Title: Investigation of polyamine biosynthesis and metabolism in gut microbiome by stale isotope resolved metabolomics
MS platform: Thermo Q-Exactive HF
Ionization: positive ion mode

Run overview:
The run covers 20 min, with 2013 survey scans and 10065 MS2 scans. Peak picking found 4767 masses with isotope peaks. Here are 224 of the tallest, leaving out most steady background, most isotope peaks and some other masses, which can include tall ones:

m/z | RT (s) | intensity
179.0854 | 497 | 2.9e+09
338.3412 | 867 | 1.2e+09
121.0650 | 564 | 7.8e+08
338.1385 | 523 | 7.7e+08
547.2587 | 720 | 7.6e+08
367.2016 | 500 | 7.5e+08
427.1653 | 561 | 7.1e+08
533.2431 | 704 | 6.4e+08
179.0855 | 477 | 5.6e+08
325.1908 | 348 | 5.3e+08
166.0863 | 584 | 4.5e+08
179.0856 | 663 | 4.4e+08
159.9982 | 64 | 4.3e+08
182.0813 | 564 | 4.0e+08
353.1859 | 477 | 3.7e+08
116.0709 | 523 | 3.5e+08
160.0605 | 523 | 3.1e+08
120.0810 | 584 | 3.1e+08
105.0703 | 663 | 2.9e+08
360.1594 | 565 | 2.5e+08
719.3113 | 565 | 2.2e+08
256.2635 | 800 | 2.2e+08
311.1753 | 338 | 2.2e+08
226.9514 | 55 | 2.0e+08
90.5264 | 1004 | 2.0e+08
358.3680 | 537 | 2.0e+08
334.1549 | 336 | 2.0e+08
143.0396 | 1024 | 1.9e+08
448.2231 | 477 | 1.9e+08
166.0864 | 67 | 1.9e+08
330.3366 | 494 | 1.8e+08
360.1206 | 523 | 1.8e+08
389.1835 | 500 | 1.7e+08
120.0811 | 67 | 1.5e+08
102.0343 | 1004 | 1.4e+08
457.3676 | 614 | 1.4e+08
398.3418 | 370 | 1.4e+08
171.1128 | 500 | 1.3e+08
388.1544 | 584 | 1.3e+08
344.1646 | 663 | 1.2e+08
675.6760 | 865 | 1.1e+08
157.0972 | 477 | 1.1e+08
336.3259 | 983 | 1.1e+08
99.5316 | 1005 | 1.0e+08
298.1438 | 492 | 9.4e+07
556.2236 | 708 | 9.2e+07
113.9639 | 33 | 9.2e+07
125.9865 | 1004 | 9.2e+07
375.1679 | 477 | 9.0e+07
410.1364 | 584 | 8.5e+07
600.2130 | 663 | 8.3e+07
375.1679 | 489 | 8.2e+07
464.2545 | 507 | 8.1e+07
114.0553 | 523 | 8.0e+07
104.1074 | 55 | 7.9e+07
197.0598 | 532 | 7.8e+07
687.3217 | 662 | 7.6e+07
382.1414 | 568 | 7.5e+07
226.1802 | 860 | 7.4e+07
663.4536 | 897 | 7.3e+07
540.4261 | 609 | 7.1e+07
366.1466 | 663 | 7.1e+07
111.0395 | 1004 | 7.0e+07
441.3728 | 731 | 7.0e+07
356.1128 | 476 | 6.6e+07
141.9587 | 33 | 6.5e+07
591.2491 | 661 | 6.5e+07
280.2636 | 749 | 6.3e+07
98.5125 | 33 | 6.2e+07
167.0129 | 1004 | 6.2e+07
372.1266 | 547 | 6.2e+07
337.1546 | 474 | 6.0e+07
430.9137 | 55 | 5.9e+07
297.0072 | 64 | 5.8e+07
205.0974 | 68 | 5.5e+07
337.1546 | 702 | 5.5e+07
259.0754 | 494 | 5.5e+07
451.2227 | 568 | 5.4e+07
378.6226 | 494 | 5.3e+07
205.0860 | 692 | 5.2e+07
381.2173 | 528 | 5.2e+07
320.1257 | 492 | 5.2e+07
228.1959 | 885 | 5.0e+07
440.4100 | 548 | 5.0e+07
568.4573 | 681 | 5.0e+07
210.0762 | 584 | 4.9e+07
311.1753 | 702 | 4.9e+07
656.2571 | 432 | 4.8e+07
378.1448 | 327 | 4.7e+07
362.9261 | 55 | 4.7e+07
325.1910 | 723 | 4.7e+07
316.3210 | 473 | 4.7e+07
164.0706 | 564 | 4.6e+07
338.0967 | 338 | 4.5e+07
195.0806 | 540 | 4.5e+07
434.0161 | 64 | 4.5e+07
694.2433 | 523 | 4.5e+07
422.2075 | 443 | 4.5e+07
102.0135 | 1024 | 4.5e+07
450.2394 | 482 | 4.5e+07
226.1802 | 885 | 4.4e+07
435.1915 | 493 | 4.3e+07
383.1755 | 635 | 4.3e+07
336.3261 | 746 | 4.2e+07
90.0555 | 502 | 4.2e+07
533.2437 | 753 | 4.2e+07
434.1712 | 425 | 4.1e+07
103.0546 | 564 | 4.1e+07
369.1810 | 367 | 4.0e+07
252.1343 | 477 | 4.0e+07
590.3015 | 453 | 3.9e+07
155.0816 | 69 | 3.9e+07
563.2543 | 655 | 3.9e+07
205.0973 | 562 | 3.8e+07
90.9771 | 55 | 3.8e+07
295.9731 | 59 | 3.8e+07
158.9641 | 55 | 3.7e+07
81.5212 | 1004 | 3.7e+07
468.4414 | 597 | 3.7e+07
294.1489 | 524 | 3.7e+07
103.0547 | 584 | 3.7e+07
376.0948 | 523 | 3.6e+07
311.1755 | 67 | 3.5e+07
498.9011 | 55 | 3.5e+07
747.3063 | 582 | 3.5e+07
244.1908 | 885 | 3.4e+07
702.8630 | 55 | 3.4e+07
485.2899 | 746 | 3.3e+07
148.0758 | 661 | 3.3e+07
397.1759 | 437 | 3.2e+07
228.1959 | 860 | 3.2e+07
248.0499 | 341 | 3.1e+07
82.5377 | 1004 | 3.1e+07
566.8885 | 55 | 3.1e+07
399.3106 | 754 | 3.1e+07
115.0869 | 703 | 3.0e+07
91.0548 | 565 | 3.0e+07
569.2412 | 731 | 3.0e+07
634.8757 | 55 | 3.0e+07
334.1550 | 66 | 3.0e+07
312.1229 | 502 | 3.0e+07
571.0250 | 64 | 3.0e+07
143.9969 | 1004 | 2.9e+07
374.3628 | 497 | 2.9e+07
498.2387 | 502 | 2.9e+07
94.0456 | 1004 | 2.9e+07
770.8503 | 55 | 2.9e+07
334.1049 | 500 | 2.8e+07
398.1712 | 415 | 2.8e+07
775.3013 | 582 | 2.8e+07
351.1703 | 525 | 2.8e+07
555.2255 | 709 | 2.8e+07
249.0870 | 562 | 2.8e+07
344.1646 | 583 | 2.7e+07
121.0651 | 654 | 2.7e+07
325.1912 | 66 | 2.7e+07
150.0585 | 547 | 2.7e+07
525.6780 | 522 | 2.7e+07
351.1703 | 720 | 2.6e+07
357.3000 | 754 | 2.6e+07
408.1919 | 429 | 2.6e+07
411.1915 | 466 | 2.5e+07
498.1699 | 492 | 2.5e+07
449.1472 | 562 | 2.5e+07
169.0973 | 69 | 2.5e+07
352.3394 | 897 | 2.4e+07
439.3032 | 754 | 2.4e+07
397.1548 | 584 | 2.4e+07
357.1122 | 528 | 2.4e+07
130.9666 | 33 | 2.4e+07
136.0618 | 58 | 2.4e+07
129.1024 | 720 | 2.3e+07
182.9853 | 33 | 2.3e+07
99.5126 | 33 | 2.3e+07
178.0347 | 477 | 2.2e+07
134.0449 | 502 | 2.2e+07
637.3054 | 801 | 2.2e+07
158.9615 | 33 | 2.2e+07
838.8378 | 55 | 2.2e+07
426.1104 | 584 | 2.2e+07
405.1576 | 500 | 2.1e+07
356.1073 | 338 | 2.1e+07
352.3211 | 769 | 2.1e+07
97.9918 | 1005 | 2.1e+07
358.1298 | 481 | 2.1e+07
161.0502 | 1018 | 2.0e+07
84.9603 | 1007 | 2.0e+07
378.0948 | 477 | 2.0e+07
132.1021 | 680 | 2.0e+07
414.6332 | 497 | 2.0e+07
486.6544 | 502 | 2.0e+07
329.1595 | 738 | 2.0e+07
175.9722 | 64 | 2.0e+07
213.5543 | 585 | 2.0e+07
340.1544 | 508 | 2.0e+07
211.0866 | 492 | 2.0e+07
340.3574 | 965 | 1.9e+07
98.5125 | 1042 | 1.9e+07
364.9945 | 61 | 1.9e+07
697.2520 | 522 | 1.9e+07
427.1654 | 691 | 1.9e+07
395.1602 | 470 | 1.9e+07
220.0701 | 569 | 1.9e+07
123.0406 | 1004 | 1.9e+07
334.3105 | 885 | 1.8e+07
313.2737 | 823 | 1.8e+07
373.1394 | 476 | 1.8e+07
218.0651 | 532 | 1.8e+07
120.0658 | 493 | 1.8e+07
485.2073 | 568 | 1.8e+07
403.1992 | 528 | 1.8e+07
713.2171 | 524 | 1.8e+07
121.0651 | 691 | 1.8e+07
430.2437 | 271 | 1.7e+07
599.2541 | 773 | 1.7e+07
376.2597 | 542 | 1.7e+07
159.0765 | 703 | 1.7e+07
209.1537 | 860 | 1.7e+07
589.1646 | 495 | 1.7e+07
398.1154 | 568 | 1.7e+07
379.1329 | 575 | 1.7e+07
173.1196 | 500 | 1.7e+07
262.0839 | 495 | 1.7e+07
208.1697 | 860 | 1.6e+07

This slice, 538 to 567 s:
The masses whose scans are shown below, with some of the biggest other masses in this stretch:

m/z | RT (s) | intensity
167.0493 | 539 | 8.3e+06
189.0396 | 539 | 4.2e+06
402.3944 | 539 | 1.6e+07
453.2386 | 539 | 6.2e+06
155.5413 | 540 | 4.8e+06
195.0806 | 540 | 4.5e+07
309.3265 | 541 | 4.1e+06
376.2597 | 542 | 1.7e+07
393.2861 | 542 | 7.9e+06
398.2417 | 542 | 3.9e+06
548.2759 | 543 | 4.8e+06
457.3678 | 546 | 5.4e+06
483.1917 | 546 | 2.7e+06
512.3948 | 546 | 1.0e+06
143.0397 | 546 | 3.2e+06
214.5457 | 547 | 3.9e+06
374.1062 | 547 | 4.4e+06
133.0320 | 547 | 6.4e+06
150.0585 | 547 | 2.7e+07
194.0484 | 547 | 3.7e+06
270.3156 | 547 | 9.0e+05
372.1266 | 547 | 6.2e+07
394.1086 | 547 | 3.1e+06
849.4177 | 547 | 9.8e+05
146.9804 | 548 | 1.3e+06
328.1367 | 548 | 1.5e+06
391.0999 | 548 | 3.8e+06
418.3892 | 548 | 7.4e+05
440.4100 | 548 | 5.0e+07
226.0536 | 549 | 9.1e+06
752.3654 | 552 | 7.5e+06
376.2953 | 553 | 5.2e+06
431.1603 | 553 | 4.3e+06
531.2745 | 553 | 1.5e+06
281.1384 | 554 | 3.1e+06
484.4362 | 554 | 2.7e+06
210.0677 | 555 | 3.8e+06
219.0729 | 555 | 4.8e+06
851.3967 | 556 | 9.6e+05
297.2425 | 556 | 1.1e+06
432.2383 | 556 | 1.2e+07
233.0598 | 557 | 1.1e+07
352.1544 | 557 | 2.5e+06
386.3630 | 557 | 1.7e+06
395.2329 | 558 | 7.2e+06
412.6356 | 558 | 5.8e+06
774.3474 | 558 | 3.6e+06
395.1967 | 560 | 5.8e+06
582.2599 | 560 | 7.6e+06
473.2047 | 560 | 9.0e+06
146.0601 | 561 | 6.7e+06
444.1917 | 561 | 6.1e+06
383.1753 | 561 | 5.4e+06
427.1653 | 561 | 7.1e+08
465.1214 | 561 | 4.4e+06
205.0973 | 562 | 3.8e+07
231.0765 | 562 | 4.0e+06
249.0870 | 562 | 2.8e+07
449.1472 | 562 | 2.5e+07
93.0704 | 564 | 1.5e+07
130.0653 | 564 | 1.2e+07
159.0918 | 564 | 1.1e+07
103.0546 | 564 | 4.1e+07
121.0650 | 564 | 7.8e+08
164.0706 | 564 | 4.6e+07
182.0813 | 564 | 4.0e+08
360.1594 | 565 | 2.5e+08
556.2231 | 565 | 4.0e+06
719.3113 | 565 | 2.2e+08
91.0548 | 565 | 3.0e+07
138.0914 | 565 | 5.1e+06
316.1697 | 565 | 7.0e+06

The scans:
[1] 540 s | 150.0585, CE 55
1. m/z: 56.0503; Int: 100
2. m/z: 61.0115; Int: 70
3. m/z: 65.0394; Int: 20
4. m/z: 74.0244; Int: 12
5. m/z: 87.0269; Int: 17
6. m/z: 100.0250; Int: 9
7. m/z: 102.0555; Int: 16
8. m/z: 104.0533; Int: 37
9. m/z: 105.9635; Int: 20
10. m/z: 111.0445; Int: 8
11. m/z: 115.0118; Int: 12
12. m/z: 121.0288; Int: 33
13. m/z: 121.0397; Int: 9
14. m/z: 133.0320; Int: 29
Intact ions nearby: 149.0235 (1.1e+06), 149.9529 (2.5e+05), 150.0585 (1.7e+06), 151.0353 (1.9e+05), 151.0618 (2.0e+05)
[M+H]+ of C5H11NO2S; best candidate, uncertain: Methionine, CSCCC(N)C(=O)O. Confidence 0.53.
Chance of each structure for C5H11NO2S [M+H]+: 53% Methionine, CSCCC(N)C(=O)O | 47% not listed
Peak assignments: 56.0503 = C3H6N+ loss of C2H6O2S | 61.0115 = C2H5S+ loss of C3H7NO2 | 65.0394 = C5H5+ | 74.0244 = C2H4NO2+ loss of C3H8S | 87.0269 = C4H7S+ loss of CH5NO2 | 102.0555 = C4H8NO2+ loss of CH4S | 104.0533 = C4H10NS+ loss of CH2O2 | 133.0320 = C5H9O2S+ loss of NH3

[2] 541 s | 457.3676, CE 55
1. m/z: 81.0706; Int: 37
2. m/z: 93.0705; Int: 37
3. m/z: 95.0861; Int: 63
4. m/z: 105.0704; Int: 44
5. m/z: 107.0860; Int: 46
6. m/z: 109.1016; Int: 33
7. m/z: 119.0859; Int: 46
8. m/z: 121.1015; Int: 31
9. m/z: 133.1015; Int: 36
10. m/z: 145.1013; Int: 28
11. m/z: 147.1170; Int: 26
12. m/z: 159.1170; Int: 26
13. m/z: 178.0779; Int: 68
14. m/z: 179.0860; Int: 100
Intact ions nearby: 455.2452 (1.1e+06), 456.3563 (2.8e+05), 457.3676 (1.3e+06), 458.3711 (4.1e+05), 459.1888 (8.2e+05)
Low-mass fragments fit 159.1170 C12H15+, 147.1170 C11H15+, 145.1013 C11H13+, 133.1015 C10H13+, 121.1015 C9H13+, 119.0859 C9H11+, 109.1016 C8H13+, 107.0860 C8H11+, 105.0704 C8H9+, 95.0861 C7H11+, 93.0705 C7H9+, 81.0706 C6H9+.

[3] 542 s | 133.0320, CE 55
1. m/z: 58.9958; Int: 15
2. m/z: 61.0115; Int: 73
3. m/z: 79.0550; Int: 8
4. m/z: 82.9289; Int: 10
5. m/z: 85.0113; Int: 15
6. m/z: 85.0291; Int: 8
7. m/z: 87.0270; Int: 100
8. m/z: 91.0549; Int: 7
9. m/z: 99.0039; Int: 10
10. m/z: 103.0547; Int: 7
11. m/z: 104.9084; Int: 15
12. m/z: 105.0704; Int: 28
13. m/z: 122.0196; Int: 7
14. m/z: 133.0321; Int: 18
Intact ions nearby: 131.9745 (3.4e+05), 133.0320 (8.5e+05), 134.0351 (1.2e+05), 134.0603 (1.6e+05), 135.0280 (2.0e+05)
Appears at about the same time as scan 1, and the two masses fit one molecule, C5H11NO2S, as [M+H]+ there and [M+H-NH3]+ here. That would make the ion C5H9O2S+.
Peak assignments: 58.9958 = C2H3S+ loss of C3H6O2 | 61.0115 = C2H5S+ loss of C3H4O2 | 85.0113 = C4H5S+ loss of CH4O2 | 85.0291 = C4H5O2+ loss of CH4S | 87.0270 = C4H7S+ loss of CH2O2 | 133.0321 = precursor

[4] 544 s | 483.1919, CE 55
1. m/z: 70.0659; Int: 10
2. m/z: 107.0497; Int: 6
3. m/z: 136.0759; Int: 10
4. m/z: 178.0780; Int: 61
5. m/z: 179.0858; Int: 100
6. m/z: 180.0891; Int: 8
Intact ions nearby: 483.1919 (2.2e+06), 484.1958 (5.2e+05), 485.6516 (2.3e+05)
Tentative composition C29H27N2O5+. Confidence 0.85.
Peak assignments: 70.0659 = C4H8N+ | 107.0497 = C7H7O+ | 136.0759 = C8H10NO+ | 178.0780 = C14H10+• | 179.0858 = C14H11+

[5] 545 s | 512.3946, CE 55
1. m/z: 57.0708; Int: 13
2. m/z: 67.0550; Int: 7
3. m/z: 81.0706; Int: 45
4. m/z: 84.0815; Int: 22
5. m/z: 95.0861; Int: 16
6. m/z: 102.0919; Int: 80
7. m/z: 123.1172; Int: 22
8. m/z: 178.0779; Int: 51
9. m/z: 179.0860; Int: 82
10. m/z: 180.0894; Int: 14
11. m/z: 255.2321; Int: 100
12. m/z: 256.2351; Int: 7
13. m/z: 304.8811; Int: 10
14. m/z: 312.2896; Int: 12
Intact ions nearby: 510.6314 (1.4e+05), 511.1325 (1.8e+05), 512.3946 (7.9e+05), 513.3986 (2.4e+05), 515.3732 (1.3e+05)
Low-mass fragments fit 123.1172 C9H15+, 102.0919 C5H12NO+, 95.0861 C7H11+, 84.0815 C5H10N+, 81.0706 C6H9+, 67.0550 C5H7+. Often a marker: 84.0815 (lysine or pipecolate immonium); isomers are possible.

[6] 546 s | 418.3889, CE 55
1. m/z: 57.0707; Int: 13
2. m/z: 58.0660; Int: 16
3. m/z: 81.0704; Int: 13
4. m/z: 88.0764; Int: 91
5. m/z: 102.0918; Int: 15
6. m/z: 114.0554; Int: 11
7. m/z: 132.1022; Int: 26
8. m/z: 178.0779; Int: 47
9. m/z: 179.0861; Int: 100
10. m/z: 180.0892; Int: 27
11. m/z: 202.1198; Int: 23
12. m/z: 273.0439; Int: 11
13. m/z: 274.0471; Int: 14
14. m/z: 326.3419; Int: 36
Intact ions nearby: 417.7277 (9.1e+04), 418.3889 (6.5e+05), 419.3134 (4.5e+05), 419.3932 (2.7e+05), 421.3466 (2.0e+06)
Ranked ion formulas (unconfirmed): C24H52NO4+, score 0.64. Under C24H52NO4+: assigned ions: 81.0704 C6H9+, 57.0707 C4H9+.

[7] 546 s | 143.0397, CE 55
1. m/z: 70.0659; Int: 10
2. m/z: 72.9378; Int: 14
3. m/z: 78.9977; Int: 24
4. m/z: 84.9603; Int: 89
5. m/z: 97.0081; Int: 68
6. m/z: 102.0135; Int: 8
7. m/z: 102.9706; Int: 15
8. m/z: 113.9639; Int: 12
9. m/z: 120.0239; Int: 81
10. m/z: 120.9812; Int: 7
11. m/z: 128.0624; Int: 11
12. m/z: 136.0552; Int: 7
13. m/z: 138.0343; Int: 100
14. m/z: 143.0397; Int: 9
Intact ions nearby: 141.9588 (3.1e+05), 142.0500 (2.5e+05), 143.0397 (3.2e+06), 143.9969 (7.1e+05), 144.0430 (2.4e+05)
Low-mass fragments fit 70.0659 C4H8N+.

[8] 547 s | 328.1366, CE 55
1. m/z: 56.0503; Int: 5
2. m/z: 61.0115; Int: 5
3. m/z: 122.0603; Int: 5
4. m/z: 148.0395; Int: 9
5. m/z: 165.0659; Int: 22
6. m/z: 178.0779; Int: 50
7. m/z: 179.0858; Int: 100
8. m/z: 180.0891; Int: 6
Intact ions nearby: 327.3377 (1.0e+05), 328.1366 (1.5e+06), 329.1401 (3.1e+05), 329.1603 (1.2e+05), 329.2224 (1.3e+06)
Ranked ion formulas (unconfirmed): C19H22NO2S+, score 0.86. Top candidate: [M+H]+ of C19H21NO2S. Under C19H22NO2S+: assigned product ions: 179.0858 C14H11+, 148.0395 C8H6NO2+, 122.0603 C7H8NO+, 61.0115 C2H5S+, 56.0503 C3H6N+.

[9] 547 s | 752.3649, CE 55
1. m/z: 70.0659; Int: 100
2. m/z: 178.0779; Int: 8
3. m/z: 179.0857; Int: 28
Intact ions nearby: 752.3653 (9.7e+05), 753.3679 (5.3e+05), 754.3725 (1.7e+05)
Tentative composition C42H50N5O8+. This ion alone may not settle the call. Confidence 0.79.
Peak assignments: 70.0659 = C4H8N+ | 179.0857 = C14H11+

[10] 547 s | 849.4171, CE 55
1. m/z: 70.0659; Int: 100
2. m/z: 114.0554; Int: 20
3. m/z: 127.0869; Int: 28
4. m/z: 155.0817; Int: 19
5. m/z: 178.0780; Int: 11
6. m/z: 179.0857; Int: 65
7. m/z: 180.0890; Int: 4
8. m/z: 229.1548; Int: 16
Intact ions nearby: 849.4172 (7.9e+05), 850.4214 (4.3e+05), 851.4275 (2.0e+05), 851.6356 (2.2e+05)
Low-mass fragments fit 155.0817 C7H11N2O2+, 127.0869 C6H11N2O+, 114.0554 C5H8NO2+, 70.0659 C4H8N+. Often a marker: 70.0659 (proline immonium); isomers are possible.

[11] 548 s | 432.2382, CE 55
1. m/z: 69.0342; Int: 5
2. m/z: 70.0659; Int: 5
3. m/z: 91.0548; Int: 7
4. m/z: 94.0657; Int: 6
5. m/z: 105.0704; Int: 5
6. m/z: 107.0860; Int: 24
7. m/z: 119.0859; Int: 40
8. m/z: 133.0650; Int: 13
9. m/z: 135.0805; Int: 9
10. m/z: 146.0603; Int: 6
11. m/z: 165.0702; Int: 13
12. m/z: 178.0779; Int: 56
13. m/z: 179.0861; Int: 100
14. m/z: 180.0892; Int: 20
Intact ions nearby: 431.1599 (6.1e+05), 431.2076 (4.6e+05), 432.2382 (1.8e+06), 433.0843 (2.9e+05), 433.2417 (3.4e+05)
Tentative composition C24H34NO6+. Confidence 0.56.
Peak assignments: 69.0342 = C4H5O+ | 91.0548 = C7H7+ | 105.0704 = C8H9+ | 107.0860 = C8H11+ | 119.0859 = C9H11+ | 133.0650 = C9H9O+ | 135.0805 = C9H11O+ | 165.0702 = C13H9+ | 178.0779 = C14H10+• | 179.0861 = C14H11+

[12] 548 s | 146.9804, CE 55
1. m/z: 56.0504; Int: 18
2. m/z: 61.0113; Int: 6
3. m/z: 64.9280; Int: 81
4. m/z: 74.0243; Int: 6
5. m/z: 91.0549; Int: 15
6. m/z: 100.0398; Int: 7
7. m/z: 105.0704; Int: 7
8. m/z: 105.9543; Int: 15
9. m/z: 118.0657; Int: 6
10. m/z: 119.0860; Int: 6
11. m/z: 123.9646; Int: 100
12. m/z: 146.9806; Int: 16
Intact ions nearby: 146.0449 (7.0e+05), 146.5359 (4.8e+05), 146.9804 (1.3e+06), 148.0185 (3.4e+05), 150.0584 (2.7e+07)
Likely inorganic or metal-containing ion. Confidence 0.80.

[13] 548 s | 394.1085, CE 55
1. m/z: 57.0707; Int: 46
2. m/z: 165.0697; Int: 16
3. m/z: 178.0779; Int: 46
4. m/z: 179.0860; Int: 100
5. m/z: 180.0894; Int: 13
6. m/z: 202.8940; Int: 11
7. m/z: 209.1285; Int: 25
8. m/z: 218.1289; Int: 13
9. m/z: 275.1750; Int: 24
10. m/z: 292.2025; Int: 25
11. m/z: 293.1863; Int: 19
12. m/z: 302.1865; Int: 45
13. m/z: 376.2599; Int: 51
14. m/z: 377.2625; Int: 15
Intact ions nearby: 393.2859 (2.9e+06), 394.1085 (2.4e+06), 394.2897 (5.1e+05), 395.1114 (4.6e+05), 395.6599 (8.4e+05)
The ion is C20H21NNaO4S+. This ion alone may not settle the call.

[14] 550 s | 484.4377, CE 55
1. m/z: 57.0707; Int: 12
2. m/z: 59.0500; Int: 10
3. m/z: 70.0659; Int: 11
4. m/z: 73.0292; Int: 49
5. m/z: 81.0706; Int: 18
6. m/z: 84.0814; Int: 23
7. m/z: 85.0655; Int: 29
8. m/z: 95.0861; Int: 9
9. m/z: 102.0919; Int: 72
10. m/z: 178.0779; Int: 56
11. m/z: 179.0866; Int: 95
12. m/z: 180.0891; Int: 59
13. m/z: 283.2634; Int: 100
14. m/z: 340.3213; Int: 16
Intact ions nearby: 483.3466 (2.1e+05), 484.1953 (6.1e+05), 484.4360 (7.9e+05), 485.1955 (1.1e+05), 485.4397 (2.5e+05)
Low-mass fragments fit 102.0919 C5H12NO+, 95.0861 C7H11+, 85.0655 C5H9O+, 84.0814 C5H10N+, 81.0706 C6H9+, 73.0292 C3H5O2+, 70.0659 C4H8N+. Often a marker: 84.0814 (lysine or pipecolate immonium); isomers are possible. The spectrum may be mixed.

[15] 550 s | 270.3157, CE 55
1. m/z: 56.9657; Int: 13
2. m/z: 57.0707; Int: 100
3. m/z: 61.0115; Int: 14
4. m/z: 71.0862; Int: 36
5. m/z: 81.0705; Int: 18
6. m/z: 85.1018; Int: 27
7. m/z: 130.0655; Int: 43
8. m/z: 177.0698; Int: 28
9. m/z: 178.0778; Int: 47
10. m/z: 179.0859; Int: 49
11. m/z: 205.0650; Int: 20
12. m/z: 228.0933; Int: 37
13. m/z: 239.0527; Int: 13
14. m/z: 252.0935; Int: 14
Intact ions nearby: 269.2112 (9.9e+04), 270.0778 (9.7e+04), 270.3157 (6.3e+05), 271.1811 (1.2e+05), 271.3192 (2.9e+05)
The ion is C18H40N+. Much of the strong signal is not assigned to this ion.

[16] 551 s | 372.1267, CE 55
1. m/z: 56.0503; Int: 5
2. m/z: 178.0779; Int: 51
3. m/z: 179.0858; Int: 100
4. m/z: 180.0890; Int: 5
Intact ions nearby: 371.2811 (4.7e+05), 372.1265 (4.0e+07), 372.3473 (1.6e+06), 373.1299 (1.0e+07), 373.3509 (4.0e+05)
The ion is C20H22NO4S+. Confidence 0.99.
Peak assignments: 56.0503 = C3H6N+ | 178.0779 = C14H10+• | 179.0858 = C14H11+

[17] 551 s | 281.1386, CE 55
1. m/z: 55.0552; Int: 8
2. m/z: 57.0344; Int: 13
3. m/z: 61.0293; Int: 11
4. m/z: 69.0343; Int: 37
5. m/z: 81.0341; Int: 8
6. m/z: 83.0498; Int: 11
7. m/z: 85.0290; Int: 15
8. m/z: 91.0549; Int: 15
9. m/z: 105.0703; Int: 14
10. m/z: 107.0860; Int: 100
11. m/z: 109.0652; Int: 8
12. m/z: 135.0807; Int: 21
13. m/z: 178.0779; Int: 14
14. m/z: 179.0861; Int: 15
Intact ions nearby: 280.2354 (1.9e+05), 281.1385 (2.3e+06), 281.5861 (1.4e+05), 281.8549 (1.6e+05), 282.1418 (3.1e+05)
The ion is C15H21O5+. Confidence 1.00.
Chance of each structure for C15H22O6 [M+H-H2O]+: 27% Cc1ccc(C2OC(CO)C(O)C(C(O)CO)O2)cc1C | 9% Cc1ccc(C2OCC(O)C(C(O)C(O)CO)O2)cc1C | 7% Cc1ccc(C2OCC(O)C(C(O)C(O)CO)O2)c(C)c1 | 57% not listed
Peak assignments: 55.0552 = C4H7+ | 57.0344 = C3H5O+ | 61.0293 = C2H5O2+ | 69.0343 = C4H5O+ | 81.0341 = C5H5O+ | 83.0498 = C5H7O+ | 85.0290 = C4H5O2+ | 91.0549 = C7H7+ | 105.0703 = C8H9+ | 107.0860 = C8H11+ | 109.0652 = C7H9O+ | 135.0807 = C9H11O+ | 178.0779 = C14H10+• | 179.0861 = C14H11+

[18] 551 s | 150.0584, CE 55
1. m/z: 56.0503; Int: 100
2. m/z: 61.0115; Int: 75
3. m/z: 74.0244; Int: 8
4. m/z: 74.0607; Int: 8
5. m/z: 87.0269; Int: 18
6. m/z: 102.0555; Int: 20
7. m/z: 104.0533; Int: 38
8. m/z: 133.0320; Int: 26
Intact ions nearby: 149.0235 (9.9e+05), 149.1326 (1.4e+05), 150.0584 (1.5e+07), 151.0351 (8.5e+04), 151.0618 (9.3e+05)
[M+H]+ of C5H11NO2S, probably Methionine, CSCCC(N)C(=O)O. Confidence 0.74. Likely class: Carboxylic acids and derivatives.
Chance of each structure for C5H11NO2S [M+H]+: 74% Methionine, CSCCC(N)C(=O)O | 26% not listed
Peak assignments: 56.0503 = C3H6N+ loss of C2H6O2S | 61.0115 = C2H5S+ loss of C3H7NO2 | 74.0244 = C2H4NO2+ loss of C3H8S | 74.0607 = C3H8NO+ loss of C2H4OS | 87.0269 = C4H7S+ loss of CH5NO2 | 102.0555 = C4H8NO2+ loss of CH4S | 104.0533 = C4H10NS+ loss of CH2O2 | 133.0320 = C5H9O2S+ loss of NH3

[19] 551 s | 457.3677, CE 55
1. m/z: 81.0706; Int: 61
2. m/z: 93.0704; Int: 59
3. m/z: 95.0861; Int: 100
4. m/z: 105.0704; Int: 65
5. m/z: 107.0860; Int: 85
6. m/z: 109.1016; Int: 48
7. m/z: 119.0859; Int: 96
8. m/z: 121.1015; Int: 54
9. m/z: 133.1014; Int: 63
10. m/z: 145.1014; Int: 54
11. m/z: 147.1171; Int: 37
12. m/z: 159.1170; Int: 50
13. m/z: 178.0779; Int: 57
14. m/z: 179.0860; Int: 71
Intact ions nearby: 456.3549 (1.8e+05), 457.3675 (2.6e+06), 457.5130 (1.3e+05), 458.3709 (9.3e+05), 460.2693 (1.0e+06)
Likely formula C30H48O3 ([M+H]+, ion C30H49O3+). Confidence 0.92. Likely class: Prenol lipids.
Peak assignments: 81.0706 = C6H9+ | 93.0704 = C7H9+ | 95.0861 = C7H11+ | 105.0704 = C8H9+ | 107.0860 = C8H11+ | 109.1016 = C8H13+ | 119.0859 = C9H11+ | 121.1015 = C9H13+ | 133.1014 = C10H13+ | 145.1014 = C11H13+ | 147.1171 = C11H15+ | 159.1170 = C12H15+ | 178.0779 = C14H10+• | 179.0860 = C14H11+

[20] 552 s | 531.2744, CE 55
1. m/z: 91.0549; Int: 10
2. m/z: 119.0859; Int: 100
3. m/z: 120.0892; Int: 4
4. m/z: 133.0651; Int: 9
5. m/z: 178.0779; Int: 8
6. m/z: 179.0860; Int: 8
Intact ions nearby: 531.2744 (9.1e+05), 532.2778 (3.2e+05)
Ranked ion formulas (unconfirmed): C33H39O6+, score 0.88. Under C33H39O6+: assigned ions: 179.0860 C14H11+, 133.0651 C9H9O+, 119.0859 C9H11+, 91.0549 C7H7+.

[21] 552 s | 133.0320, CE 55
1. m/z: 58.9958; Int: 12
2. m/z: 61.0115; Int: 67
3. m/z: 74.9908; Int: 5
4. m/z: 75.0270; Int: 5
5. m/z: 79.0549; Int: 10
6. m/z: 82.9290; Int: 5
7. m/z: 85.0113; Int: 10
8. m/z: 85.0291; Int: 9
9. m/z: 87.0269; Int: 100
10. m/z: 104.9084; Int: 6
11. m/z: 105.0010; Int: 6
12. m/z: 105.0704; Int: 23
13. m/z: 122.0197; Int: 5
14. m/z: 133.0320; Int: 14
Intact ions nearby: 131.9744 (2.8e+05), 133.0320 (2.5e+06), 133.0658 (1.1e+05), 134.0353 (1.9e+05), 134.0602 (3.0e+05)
Appears at about the same time as scan 18, and together they fit one molecule, C5H11NO2S, as [M+H]+ there and [M+H-NH3]+ here. So this ion is probably C5H9O2S+.
Chance of each structure for C5H8O2S [M+H]+: 42% 3-methylsulfanyloxolan-2-one, CSC1CCOC1=O | 58% not listed
Peak assignments: 58.9958 = C2H3S+ loss of C3H6O2 | 61.0115 = C2H5S+ loss of C3H4O2 | 74.9908 = C2H3OS+ loss of C3H6O | 75.0270 = C3H7S+ loss of C2H2O2 | 85.0113 = C4H5S+ loss of CH4O2 | 85.0291 = C4H5O2+ loss of CH4S | 87.0269 = C4H7S+ loss of CH2O2 | 105.0010 = C3H5O2S+ loss of C2H4 | 133.0320 = precursor

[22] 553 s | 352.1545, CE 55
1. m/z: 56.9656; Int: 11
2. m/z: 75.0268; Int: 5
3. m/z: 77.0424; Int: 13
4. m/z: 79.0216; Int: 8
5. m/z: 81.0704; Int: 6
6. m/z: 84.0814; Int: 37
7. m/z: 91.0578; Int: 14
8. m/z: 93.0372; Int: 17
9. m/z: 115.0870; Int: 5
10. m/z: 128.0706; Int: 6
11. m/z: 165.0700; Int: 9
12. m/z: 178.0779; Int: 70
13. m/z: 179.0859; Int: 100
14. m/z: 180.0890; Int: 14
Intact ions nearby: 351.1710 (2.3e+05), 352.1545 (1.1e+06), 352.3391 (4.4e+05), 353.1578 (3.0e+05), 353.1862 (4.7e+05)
The ion is C21H22NO4+. Confidence 0.99. Likely class: Fluorenes.
Peak assignments: 81.0704 = C6H9+ | 84.0814 = C5H10N+ | 128.0706 = C6H10NO2+ | 165.0700 = C13H9+ | 178.0779 = C14H10+• | 179.0859 = C14H11+

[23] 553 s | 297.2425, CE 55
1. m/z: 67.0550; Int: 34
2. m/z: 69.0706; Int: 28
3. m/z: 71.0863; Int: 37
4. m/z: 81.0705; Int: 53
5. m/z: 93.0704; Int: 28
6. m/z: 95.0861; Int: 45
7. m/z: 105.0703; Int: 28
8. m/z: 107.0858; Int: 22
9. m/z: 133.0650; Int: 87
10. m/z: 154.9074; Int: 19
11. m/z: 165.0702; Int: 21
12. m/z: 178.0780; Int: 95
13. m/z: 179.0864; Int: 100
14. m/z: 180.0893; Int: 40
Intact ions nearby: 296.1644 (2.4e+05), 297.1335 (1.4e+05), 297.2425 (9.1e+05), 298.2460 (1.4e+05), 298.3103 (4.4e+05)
Likely formula C18H32O3 ([M+H]+, ion C18H33O3+). Confidence 0.77.
Peak assignments: 67.0550 = C5H7+ | 69.0706 = C5H9+ | 71.0863 = C5H11+ | 81.0705 = C6H9+ | 93.0704 = C7H9+ | 95.0861 = C7H11+ | 105.0703 = C8H9+ | 107.0858 = C8H11+ | 133.0650 = C9H9O+

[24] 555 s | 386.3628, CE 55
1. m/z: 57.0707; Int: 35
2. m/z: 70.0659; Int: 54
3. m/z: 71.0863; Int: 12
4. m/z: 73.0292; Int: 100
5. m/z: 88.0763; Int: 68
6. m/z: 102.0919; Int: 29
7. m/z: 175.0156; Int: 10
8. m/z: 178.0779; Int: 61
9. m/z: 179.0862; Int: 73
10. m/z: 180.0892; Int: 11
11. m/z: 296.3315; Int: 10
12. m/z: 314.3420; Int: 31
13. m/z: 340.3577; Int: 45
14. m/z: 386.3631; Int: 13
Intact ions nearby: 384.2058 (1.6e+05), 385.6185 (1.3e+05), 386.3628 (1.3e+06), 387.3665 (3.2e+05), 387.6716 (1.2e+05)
The ion is C23H48NO3+. Confidence 0.97.
Peak assignments: 57.0707 = C4H9+ | 70.0659 = C4H8N+ | 71.0863 = C5H11+ | 73.0292 = C3H5O2+ | 88.0763 = C4H10NO+ | 102.0919 = C5H12NO+ | 296.3315 = C20H42N+ loss of C3H6O3 | 386.3631 = precursor

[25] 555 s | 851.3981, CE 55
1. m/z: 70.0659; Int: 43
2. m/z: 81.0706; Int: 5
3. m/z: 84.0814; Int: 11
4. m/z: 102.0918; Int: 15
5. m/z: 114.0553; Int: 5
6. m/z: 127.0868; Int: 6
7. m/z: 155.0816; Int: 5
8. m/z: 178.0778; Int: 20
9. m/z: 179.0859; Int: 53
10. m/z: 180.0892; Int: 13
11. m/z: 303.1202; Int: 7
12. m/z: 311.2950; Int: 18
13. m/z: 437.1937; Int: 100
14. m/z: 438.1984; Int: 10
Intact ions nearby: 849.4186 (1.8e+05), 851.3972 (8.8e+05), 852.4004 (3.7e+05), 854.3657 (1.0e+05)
Low-mass fragments fit 127.0868 C6H11N2O+, 114.0553 C5H8NO2+, 102.0918 C5H12NO+, 84.0814 C5H10N+, 70.0659 C4H8N+. Often a marker: 70.0659 (proline immonium); isomers are possible.

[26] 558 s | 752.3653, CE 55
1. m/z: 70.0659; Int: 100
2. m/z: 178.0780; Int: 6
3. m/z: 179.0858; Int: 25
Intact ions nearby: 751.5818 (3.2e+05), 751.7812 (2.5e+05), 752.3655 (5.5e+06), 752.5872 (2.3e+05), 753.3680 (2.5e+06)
Tentative composition C42H50N5O8+. This ion alone may not settle the call. Confidence 0.79.
Peak assignments: 70.0659 = C4H8N+ | 179.0858 = C14H11+

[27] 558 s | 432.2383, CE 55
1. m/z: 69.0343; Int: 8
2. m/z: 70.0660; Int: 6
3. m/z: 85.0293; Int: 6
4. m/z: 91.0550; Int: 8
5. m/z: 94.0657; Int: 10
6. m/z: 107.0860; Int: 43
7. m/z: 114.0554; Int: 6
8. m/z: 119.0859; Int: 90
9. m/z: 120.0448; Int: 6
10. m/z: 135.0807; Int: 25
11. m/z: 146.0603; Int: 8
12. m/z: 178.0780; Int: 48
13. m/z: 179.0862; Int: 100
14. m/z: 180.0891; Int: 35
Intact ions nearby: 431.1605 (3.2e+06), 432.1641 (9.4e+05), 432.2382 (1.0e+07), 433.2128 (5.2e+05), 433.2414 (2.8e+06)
Tentative composition C24H34NO6+. Confidence 0.56.
Peak assignments: 69.0343 = C4H5O+ | 85.0293 = C4H5O2+ | 91.0550 = C7H7+ | 107.0860 = C8H11+ | 119.0859 = C9H11+ | 135.0807 = C9H11O+ | 178.0780 = C14H10+• | 179.0862 = C14H11+

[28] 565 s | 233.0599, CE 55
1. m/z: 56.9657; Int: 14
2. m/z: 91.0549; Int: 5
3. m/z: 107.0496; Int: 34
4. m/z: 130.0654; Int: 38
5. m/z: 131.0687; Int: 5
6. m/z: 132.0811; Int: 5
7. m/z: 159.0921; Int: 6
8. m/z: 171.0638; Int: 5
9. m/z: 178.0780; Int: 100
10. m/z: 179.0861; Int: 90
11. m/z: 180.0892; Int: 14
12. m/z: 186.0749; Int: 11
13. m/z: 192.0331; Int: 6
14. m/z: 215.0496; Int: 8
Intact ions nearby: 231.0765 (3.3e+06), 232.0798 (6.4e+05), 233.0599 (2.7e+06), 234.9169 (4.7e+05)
Low-mass fragments fit 130.0654 C9H8N+, 107.0496 C7H7O+, 91.0549 C7H7+. Often a marker: 130.0654 (indole methylene); isomers are possible.

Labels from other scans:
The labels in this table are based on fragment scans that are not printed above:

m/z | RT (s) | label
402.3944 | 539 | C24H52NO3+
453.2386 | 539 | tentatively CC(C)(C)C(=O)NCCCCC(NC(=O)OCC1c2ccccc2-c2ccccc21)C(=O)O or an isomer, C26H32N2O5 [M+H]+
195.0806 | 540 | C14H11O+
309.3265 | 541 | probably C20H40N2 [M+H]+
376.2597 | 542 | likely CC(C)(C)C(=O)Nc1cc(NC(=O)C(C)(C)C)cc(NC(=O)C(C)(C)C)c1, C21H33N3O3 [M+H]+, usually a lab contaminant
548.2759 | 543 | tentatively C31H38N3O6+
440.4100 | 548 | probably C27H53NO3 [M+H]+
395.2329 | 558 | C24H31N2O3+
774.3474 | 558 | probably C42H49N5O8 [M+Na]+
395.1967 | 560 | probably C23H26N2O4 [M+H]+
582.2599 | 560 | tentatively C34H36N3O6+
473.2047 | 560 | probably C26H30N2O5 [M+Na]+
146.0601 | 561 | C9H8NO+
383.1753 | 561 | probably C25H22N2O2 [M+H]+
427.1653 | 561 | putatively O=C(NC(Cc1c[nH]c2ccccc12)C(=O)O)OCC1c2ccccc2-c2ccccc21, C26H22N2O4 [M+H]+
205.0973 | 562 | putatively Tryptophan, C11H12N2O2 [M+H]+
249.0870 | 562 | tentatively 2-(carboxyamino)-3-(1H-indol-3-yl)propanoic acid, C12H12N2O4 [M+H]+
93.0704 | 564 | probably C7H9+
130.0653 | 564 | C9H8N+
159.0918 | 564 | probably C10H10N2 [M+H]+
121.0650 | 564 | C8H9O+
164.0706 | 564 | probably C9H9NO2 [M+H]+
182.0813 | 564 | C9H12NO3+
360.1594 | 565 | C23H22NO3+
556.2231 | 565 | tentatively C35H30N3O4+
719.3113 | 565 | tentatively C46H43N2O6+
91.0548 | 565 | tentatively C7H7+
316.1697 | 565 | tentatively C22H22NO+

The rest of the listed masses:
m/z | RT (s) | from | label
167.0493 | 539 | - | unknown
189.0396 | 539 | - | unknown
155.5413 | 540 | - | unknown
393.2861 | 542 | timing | probably [M+NH4]+ of the molecule that gives 376.2597 (C21H33N3O3), usually a lab contaminant
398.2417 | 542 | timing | probably [M+Na]+ of the molecule that gives 376.2597 (C21H33N3O3), usually a lab contaminant
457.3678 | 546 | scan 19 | probably C30H48O3 [M+H]+
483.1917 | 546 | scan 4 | tentatively C29H27N2O5+
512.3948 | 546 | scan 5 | unknown
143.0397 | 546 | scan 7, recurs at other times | unknown (perhaps background, or a peak's tail)
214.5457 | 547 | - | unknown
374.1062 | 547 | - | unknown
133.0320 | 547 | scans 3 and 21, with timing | probably [M+H-NH3]+ of the molecule that gives 150.0585 (likely Methionine)
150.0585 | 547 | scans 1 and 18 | likely Methionine, C5H11NO2S [M+H]+
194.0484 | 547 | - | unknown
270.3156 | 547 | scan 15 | probably C18H40N+ (the spectrum may be mixed)
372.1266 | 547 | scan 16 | C20H22NO4S+
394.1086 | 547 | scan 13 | probably C20H21NNaO4S+
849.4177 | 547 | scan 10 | unknown
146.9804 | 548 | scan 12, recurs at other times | probably an inorganic or metal-containing ion (perhaps background, or a peak's tail)
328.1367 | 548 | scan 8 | unknown
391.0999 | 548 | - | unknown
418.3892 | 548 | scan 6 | unknown
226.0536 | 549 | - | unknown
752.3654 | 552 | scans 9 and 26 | tentatively C42H50N5O8+
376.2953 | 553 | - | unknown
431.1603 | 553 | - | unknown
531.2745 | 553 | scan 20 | unknown
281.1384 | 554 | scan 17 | C15H21O5+
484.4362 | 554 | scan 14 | unknown
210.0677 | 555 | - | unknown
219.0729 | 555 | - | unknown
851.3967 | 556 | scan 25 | unknown
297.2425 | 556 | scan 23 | probably C18H32O3 [M+H]+
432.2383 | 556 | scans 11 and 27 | tentatively C24H34NO6+
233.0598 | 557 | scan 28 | unknown
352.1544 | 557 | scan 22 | C21H22NO4+
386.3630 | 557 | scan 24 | C23H48NO3+
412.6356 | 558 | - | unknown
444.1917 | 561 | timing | probably [M+NH4]+ of the molecule that gives 427.1653 (C26H22N2O4)
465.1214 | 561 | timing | probably [M+K]+ of the molecule that gives 427.1653 (C26H22N2O4)
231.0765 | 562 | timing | probably [M+H-H2O]+ of the molecule that gives 249.0870 (C12H12N2O4)
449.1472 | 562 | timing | probably [M+Na]+ of the molecule that gives 427.1653 (C26H22N2O4)
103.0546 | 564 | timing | probably [M+H-H2O]+ of the molecule that gives 121.0650 (C8H8O)
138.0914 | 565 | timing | probably [M+NH4]+ of the molecule that gives 121.0650 (C8H8O)

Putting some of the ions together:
- At 542 s, 3 masses probably come from one molecule, likely CC(C)(C)C(=O)Nc1cc(NC(=O)C(C)(C)C)cc(NC(=O)C(C)(C)C)c1 (C21H33N3O3), usually a lab contaminant: 376.2597 [M+H]+, 398.2417 [M+Na]+ and 393.2861 [M+NH4]+.
- At 547 s, 2 masses probably come from one molecule, likely Methionine (C5H11NO2S): 150.0585 [M+H]+ and 133.0320 [M+H-NH3]+.
- At 561 s, 4 masses probably come from one molecule, putatively O=C(NC(Cc1c[nH]c2ccccc12)C(=O)O)OCC1c2ccccc2-c2ccccc21 (C26H22N2O4): 427.1653 [M+H]+, 449.1472 [M+Na]+, 444.1917 [M+NH4]+ and 465.1214 [M+K]+.
- At 562 s, 2 masses probably come from one molecule, tentatively 2-(carboxyamino)-3-(1H-indol-3-yl)propanoic acid (C12H12N2O4): 249.0870 [M+H]+ and 231.0765 [M+H-H2O]+.
- At 564 s, 3 masses probably come from one molecule, C8H8O: 121.0650 [M+H]+, 138.0914 [M+NH4]+ and 103.0546 [M+H-H2O]+.